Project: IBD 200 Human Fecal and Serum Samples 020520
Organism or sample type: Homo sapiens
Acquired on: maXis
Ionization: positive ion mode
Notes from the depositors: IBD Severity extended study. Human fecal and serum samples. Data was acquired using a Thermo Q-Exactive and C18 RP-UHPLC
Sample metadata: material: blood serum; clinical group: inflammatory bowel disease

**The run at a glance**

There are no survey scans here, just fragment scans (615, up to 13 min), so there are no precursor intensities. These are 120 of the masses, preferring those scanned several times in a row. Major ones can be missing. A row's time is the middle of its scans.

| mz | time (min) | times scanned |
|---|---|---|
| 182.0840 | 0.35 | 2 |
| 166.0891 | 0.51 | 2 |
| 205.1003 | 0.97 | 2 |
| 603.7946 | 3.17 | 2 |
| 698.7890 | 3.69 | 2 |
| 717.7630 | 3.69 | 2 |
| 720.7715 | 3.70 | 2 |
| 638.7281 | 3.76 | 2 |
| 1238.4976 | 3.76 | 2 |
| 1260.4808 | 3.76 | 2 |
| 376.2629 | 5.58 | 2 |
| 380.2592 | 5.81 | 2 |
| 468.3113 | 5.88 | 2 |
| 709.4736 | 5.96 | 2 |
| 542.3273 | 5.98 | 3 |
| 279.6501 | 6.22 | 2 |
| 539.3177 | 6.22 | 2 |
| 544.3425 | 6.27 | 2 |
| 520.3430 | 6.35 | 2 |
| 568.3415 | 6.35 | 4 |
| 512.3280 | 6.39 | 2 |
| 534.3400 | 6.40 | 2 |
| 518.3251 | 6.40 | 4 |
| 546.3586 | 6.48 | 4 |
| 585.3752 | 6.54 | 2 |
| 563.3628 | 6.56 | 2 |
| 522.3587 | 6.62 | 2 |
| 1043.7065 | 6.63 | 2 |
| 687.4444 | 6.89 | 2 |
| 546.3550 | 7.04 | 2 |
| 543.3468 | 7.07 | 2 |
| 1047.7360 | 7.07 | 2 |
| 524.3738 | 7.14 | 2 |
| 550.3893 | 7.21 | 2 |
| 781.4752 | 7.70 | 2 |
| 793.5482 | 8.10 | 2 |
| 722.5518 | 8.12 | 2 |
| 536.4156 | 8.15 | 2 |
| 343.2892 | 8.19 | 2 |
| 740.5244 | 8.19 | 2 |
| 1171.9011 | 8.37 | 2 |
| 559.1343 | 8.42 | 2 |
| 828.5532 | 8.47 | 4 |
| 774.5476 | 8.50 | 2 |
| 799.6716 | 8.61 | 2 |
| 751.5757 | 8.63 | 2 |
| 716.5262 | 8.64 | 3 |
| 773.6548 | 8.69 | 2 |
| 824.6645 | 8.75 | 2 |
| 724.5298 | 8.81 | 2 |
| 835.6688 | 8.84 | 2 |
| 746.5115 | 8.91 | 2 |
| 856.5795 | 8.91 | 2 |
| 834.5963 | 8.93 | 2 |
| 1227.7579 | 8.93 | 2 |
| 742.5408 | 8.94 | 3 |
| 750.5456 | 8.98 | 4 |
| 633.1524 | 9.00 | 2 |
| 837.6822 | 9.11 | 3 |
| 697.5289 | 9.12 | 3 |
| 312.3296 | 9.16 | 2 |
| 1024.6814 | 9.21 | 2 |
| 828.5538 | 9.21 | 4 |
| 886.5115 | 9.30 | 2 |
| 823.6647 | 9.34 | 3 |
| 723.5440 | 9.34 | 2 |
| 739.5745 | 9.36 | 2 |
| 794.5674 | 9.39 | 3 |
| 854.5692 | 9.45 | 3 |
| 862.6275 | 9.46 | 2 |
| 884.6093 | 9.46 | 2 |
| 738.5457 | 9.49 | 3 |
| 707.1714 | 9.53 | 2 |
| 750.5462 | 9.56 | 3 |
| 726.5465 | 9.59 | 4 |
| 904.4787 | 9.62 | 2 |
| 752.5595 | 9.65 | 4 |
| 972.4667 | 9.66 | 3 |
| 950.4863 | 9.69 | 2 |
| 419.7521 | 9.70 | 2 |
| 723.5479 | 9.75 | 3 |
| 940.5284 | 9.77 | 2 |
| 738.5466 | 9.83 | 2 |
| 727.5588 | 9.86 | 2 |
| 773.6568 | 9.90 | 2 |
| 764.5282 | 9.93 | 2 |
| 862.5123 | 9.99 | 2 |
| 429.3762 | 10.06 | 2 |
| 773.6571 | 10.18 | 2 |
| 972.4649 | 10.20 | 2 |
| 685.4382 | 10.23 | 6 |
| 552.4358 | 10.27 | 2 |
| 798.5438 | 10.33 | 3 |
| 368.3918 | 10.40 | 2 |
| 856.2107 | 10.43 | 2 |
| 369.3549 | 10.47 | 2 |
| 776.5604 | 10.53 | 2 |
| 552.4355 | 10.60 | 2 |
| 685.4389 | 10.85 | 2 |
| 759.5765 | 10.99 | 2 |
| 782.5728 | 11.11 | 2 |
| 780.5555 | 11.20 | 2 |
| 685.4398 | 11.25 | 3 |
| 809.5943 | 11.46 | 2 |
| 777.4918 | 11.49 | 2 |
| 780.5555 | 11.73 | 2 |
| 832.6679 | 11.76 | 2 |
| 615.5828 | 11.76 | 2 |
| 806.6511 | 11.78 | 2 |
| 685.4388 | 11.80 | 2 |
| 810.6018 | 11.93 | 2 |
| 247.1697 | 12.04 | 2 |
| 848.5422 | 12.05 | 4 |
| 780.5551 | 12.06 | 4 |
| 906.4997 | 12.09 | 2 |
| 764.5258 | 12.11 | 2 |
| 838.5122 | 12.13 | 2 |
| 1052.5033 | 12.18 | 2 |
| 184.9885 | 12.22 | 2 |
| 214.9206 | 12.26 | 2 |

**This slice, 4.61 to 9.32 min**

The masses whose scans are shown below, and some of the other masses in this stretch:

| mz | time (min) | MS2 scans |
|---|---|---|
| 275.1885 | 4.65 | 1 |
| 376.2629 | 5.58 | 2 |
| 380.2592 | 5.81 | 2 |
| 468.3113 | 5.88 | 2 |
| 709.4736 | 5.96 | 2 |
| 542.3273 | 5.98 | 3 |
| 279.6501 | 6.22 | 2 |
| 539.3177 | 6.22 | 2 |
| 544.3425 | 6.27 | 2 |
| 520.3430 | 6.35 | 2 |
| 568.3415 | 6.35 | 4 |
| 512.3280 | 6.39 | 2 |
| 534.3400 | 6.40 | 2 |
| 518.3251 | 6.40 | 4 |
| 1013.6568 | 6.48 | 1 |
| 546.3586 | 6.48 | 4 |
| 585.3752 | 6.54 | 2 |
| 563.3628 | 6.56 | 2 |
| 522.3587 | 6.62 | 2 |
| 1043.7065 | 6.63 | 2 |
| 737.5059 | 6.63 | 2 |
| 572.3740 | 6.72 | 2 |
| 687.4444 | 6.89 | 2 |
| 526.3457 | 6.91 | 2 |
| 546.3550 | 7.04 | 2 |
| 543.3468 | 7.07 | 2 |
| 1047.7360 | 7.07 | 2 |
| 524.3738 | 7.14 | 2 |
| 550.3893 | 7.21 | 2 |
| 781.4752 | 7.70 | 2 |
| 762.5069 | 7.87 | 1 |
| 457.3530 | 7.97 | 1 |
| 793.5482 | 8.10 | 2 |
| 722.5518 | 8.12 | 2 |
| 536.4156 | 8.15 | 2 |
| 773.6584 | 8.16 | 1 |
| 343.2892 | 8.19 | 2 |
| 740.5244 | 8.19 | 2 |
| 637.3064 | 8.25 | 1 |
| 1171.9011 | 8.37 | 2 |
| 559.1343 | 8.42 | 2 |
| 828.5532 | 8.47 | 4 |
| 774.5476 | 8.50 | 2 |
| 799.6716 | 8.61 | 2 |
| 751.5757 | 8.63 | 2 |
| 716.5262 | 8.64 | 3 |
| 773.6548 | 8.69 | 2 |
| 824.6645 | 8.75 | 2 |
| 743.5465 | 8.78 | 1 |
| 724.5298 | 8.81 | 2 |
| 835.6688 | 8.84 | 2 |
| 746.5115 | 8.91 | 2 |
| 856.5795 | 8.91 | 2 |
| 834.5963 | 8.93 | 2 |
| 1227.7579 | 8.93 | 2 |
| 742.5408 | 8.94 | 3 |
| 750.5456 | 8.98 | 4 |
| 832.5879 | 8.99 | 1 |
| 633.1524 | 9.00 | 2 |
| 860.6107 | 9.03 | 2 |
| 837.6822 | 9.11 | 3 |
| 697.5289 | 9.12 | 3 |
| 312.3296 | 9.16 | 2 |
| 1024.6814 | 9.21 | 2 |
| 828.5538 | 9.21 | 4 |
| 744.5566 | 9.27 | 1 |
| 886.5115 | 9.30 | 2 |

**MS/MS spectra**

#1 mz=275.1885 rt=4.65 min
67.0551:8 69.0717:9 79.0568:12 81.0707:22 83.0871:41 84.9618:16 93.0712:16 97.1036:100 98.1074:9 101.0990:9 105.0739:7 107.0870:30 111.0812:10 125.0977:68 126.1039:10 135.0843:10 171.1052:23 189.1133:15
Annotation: Best ion formula, uncertain: C14H27O5+. A better scan would help confirm this. Some main peaks are unassigned, so the spectrum may be mixed.

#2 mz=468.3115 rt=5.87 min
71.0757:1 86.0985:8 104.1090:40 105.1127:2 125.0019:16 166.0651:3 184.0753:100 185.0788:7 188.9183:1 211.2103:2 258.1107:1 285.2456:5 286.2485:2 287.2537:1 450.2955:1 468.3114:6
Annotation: C22H46NO7P, seen as [M+H]+: LPC 14:0.
Assigned peaks: m/z 166.0651 C12H8N+ | m/z 184.0753 C12H10NO+ | m/z 258.1107 C8H21NO6P+ | m/z 468.3114 C22H47NO7P+ precursor

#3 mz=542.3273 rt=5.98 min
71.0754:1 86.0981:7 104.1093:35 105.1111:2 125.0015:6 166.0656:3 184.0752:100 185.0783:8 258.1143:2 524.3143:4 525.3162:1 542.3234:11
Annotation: Probably LPC 20:5, C28H48NO7P, as [M+H]+. A better scan would help confirm this. Confidence 0.74.
Assigned peaks: m/z 184.0752 C12H10NO+ | m/z 524.3143 C28H47NO6P+ (loss of H2O) | m/z 542.3234 C28H49NO7P+ precursor

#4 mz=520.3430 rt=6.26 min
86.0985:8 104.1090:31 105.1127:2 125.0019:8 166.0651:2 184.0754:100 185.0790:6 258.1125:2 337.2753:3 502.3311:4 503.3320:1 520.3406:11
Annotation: LPC 18:2, C26H50NO7P, [M+H]+ (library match).
Assigned peaks: m/z 166.0651 C12H8N+ | m/z 184.0754 C12H10NO+ | m/z 502.3311 C26H49NO6P+ (loss of H2O) | m/z 520.3406 C26H51NO7P+ precursor

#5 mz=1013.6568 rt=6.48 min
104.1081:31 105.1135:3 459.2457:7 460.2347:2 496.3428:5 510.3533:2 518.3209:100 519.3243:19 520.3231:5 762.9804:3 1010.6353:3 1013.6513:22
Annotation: Ion formula C48H100N2NaO14P2+; adduct and structure open. Confidence 0.99. Likely class: Glycerophospholipids.
Assigned peaks: m/z 104.1081 C5H14NO+ | m/z 1013.6513 C48H100N2NaO14P2+ precursor

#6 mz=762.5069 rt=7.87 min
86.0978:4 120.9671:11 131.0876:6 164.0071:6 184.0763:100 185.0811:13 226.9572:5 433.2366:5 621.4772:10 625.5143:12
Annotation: Best ion formula, uncertain: C41H74NNaO8P+. Confidence 0.78.
Assigned peaks: m/z 184.0763 C12H10NO+ | m/z 433.2366 C21H38O7P+

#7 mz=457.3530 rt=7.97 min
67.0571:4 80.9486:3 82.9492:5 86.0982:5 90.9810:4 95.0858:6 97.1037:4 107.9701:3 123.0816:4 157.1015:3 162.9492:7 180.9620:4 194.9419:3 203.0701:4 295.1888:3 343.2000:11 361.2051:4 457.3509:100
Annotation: Fragments with one fitting formula: 157.1015 C12H13+, 95.0858 C7H11+.

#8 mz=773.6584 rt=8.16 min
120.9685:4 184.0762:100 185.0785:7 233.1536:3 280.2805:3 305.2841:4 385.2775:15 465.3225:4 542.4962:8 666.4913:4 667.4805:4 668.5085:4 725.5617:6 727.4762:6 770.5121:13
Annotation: [M+H]+ of SM 39:1;O2, C44H89N2O6P. Confidence 1.00.
Assigned peaks: m/z 184.0762 C12H10NO+

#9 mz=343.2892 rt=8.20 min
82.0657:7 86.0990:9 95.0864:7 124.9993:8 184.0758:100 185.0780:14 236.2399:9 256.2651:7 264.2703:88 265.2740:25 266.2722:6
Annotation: Fragments with one fitting formula: 95.0864 C7H11+, 82.0657 C5H8N+.

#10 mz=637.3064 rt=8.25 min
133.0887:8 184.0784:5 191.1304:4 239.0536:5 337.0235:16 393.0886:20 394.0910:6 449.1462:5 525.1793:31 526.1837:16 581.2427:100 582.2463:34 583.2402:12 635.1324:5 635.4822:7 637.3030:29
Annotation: Neutral losses: C4H8 to 581.2427. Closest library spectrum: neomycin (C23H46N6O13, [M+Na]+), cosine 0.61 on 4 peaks; too weak to name it.

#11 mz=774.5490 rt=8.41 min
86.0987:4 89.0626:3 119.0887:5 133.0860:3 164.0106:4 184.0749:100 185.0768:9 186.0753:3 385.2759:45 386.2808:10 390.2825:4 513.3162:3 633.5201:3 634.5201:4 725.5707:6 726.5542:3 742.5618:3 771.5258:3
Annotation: The ion is best explained as C45H77NO7P+.
Assigned peaks: m/z 385.2759 C25H37O3+

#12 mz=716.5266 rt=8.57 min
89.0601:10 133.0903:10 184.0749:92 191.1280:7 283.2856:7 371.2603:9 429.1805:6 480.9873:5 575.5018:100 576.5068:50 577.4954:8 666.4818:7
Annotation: Ion formula C39H75NO8P+; adduct and structure open. Confidence 1.00. Likely class: Glycerophospholipids.
Assigned peaks: m/z 191.1280 C9H19O4+ | m/z 371.2603 C24H35O3+ | m/z 575.5018 C37H67O4+ (loss of C2H8NO4P) | m/z 577.4954 C33H70O5P+ (loss of C6H5NO3)

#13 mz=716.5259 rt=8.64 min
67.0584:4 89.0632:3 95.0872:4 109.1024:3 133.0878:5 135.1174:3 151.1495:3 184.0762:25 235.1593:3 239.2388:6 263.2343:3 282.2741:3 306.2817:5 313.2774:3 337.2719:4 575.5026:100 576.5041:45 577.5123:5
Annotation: Ion formula C39H75NO8P+; adduct and structure open. Confidence 1.00. Likely class: Glycerophospholipids.
Assigned peaks: m/z 184.0762 C12H10NO+ | m/z 575.5026 C37H67O4+ (loss of C2H8NO4P)

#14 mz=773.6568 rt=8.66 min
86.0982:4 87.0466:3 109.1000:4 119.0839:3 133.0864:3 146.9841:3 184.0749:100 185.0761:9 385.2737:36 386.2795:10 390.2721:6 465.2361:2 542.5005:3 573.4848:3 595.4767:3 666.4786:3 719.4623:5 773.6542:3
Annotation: Best ion formula, uncertain: C44H90N2O6P+. A better scan would help confirm this.

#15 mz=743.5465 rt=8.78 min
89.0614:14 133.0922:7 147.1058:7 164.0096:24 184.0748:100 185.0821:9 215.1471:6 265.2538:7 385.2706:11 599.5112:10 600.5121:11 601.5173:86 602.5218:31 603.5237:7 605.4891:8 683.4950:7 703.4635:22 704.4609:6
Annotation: Ion formula C41H77NO8P+; adduct and structure open. The selected precursor is its M+1 isotope peak.

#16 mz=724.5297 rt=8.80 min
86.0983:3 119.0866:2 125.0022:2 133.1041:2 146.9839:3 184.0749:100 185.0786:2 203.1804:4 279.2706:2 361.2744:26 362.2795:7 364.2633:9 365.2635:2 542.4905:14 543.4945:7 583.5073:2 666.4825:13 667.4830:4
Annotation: Ion formula C41H75NO7P+; adduct and structure open. A better scan would help confirm this.

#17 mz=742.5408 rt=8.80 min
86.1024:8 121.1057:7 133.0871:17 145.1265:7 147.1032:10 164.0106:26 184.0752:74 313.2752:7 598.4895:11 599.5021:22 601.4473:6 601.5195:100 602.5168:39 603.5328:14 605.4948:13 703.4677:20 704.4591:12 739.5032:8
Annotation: Ion formula C41H77NO8P+; adduct and structure open. Confidence 0.99. Likely class: Glycerophospholipids.
Assigned peaks: m/z 164.0106 C4H7NO4P+ | m/z 184.0752 C12H10NO+ | m/z 313.2752 C19H37O3+ | m/z 599.5021 C39H67O4+ | m/z 601.5195 C39H69O4+ (loss of C2H8NO4P) | m/z 602.5168 C38H68NO4+ (loss of C3H9O4P) | m/z 603.5328 C39H71O4+ (loss of C2H6NO4P)

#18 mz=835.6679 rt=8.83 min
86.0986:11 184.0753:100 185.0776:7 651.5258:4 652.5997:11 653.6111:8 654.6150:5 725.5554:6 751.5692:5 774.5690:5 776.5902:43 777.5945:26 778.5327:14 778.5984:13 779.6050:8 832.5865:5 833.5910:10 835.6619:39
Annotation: Ion formula C47H93N2NaO6P+; adduct and structure open. Confidence 0.93. Likely class: Sphingolipids.
Assigned peaks: m/z 184.0753 C12H10NO+ | m/z 651.5258 C38H72N2O4P+ | m/z 652.5997 C42H79NNaO2+ (loss of C5H14NO4P) | m/z 725.5554 C39H79N2NaO6P+ (loss of C8H14) | m/z 776.5902 C44H84NNaO6P+ (loss of C3H9N) | m/z 779.6050 C43H85N2NaO6P+ (loss of C4H8) | m/z 835.6619 C47H93N2NaO6P+ precursor

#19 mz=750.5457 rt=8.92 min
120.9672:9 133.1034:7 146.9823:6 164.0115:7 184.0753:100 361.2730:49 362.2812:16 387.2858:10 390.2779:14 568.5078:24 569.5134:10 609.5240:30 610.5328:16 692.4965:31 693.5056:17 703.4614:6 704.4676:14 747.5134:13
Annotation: Ion formula C43H77NO7P+; adduct and structure open. Confidence 0.99. Likely class: Glycerophospholipids.
Assigned peaks: m/z 164.0115 C4H7NO4P+ | m/z 184.0753 C12H10NO+ | m/z 361.2730 C23H37O3+ | m/z 362.2812 C19H41NO3P+ | m/z 610.5328 C37H73NO3P+ (loss of C6H4O4)

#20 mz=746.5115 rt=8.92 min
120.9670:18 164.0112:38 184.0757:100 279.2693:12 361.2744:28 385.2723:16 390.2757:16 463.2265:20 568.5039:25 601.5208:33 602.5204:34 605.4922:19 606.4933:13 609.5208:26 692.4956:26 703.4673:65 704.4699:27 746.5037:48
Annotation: Best ion formula, uncertain: C41H74NNaO7P+. Confidence 0.59.
Assigned peaks: m/z 184.0757 C12H10NO+ | m/z 279.2693 C19H35O+ | m/z 361.2744 C23H37O3+ | m/z 609.5208 C39H70NaO3+ (loss of C2H4NO4P) | m/z 703.4673 C39H69NaO7P+ (loss of C2H5N) | m/z 746.5037 C41H74NNaO7P+ precursor

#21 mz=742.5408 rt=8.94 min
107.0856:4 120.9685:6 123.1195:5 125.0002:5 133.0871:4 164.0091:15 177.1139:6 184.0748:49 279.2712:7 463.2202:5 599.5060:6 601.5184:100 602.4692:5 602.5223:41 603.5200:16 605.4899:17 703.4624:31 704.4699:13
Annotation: Ion formula C41H77NO8P+; adduct and structure open. Confidence 0.99.
Assigned peaks: m/z 107.0856 C8H11+ | m/z 120.9685 C2H2O4P+ | m/z 125.0002 C2H6O4P+ | m/z 599.5060 C39H67O4+ | m/z 601.5184 C39H69O4+ (loss of C2H8NO4P) | m/z 605.4899 C34H70O6P+ (loss of C7H7NO2)

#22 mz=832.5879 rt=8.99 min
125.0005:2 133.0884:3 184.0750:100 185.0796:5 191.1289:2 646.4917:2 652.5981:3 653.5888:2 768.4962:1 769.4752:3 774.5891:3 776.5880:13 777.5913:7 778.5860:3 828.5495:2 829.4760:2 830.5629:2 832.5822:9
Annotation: [M+H]+ of PC 40:7, C48H82NO8P (rule-based lipid annotation).

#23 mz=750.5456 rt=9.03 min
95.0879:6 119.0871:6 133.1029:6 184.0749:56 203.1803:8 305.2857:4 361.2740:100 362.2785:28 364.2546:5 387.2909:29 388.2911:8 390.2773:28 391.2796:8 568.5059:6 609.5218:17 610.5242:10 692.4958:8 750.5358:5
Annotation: Ion formula C43H77NO7P+; adduct and structure open. Confidence 1.00. Likely class: Glycerophospholipids.
Assigned peaks: m/z 203.1803 C15H23+ | m/z 305.2857 C21H37O+ | m/z 361.2740 C23H37O3+ | m/z 387.2909 C25H39O3+ | m/z 390.2773 C20H41NO4P+ | m/z 750.5358 C43H77NO7P+ precursor

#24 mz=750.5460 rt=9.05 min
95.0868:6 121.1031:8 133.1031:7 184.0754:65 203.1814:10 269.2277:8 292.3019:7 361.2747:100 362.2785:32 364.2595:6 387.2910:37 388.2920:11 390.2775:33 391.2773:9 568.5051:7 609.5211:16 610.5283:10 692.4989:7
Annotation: Ion formula C43H77NO7P+; adduct and structure open. Confidence 1.00.
Assigned peaks: m/z 184.0754 C12H10NO+ | m/z 269.2277 C20H29+ | m/z 292.3019 C20H38N+ | m/z 361.2747 C23H37O3+ | m/z 387.2910 C25H39O3+ | m/z 390.2775 C20H41NO4P+

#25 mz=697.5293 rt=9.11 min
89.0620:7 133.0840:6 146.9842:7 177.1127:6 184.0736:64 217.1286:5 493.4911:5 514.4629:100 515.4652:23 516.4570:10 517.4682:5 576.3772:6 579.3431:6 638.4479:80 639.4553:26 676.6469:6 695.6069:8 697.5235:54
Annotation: Likely formula C37H75N2O6P ([M+Na]+, ion C37H75N2NaO6P+). Confidence 0.96.
Assigned peaks: m/z 146.9842 C4H4O4P+ | m/z 697.5235 C37H75N2NaO6P+ precursor

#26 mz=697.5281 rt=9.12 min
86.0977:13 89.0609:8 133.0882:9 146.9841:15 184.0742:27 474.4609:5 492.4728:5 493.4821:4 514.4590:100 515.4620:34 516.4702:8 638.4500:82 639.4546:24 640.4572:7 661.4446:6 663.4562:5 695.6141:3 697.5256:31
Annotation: Likely formula C37H75N2O6P ([M+Na]+, ion C37H75N2NaO6P+). Confidence 0.97. Likely class: Sphingolipids.
Assigned peaks: m/z 146.9841 C4H4O4P+ | m/z 514.4590 C32H61NNaO2+ (loss of C5H14NO4P) | m/z 638.4500 C34H66NNaO6P+ (loss of C3H9N) | m/z 697.5256 C37H75N2NaO6P+ precursor

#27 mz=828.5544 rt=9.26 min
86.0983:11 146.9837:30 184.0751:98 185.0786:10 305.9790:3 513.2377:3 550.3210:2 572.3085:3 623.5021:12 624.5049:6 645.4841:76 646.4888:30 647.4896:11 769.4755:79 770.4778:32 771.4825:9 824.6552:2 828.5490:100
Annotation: Ion formula C46H80NNaO8P+; adduct and structure open. Confidence 0.98. Likely class: Glycerophospholipids.
Assigned peaks: m/z 146.9837 C4H4O4P+ | m/z 184.0751 C12H10NO+ | m/z 769.4755 C43H71NaO8P+ (loss of C3H9N) | m/z 828.5490 C46H80NNaO8P+ precursor

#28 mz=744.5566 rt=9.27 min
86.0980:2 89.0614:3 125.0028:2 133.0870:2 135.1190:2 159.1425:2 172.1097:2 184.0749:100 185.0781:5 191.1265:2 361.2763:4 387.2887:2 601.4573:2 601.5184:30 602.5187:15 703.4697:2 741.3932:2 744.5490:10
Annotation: Precursor ion composition C41H79NO8P+; no structure assigned.
Assigned peaks: m/z 601.5184 C39H69O4+ | m/z 744.5490 C41H79NO8P+ precursor

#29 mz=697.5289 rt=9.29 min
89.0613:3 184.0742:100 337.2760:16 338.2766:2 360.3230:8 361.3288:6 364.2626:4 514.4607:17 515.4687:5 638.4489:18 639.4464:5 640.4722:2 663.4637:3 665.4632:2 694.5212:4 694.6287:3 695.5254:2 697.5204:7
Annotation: Ion formula C37H75N2NaO6P+; adduct and structure open. Confidence 0.95.
Assigned peaks: m/z 360.3230 C22H43NNaO+ | m/z 639.4464 C33H65N2NaO6P+ (loss of C4H10) | m/z 697.5204 C37H75N2NaO6P+ precursor

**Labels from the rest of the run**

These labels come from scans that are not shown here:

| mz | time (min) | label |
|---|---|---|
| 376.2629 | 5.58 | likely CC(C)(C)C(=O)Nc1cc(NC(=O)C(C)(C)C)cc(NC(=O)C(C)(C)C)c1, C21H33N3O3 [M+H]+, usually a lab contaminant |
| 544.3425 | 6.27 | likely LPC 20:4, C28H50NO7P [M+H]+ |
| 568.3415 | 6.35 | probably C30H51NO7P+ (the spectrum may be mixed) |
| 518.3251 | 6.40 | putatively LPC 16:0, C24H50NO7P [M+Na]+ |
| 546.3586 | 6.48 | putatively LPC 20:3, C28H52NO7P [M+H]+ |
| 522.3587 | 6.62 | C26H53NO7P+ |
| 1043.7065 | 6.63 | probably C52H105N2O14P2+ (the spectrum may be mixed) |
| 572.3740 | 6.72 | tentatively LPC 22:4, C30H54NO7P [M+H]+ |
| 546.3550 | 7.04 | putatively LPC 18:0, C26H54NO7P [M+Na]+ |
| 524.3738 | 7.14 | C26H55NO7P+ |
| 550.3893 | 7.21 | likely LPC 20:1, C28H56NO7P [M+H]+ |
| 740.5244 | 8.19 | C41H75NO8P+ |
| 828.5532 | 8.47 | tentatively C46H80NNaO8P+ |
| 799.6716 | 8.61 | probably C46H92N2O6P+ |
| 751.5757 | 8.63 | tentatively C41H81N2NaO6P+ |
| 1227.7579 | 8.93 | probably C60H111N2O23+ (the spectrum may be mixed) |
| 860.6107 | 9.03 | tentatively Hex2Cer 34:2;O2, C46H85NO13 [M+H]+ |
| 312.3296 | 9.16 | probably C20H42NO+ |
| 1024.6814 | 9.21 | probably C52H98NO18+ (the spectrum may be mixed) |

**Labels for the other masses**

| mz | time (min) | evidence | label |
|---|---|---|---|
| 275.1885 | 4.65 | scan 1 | tentatively C14H27O5+ (the spectrum may be mixed) |
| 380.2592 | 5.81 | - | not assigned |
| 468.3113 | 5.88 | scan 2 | putatively LPC 14:0, C22H46NO7P [M+H]+ |
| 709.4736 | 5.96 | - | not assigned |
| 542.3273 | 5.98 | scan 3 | likely LPC 20:5, C28H48NO7P [M+H]+ |
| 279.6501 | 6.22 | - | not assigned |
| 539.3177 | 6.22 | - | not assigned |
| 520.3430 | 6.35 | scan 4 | putatively LPC 18:2, C26H50NO7P [M+H]+ |
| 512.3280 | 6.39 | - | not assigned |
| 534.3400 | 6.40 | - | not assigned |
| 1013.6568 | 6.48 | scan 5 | C48H100N2NaO14P2+ |
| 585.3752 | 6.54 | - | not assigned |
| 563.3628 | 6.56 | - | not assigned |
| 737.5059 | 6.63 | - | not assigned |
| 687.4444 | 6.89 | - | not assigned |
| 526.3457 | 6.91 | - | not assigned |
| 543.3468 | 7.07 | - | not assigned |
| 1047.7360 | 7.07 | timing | probably [2M+H]+ of the molecule that gives 546.3550 (putatively LPC 18:0) |
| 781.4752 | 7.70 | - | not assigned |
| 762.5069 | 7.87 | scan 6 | tentatively C41H74NNaO8P+ |
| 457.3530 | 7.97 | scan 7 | not assigned |
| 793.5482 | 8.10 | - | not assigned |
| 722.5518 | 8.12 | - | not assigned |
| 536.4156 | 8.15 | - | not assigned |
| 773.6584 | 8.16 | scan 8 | SM 39:1;O2, C44H89N2O6P [M+H]+ |
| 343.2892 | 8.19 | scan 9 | not assigned |
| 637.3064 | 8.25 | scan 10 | not assigned |
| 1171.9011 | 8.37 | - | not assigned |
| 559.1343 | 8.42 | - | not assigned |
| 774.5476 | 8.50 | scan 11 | C45H77NO7P+ |
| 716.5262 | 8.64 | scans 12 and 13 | C39H75NO8P+ |
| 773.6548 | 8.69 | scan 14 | tentatively C44H90N2O6P+ |
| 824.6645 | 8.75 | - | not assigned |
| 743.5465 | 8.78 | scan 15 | perhaps an isotope peak of C41H77NO8P+ |
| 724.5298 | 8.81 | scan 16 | probably C41H75NO7P+ |
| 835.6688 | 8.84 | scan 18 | C47H93N2NaO6P+ |
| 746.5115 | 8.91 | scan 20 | tentatively C41H74NNaO7P+ |
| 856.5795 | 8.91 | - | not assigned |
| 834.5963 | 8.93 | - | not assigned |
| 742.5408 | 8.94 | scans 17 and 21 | C41H77NO8P+ |
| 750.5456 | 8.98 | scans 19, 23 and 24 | C43H77NO7P+ |
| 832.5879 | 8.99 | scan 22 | PC 40:7, C48H82NO8P [M+H]+ |
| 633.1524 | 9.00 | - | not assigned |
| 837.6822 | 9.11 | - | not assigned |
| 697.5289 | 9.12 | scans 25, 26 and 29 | probably C37H75N2O6P [M+Na]+ |
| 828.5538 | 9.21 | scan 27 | C46H80NNaO8P+ |
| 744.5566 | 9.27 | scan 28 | C41H79NO8P+ |
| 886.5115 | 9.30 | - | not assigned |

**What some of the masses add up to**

- At 7.04 min, 2 masses probably come from one molecule, putatively LPC 18:0 (C26H54NO7P): 546.3550 [M+Na]+ and 1047.7360 [2M+H]+.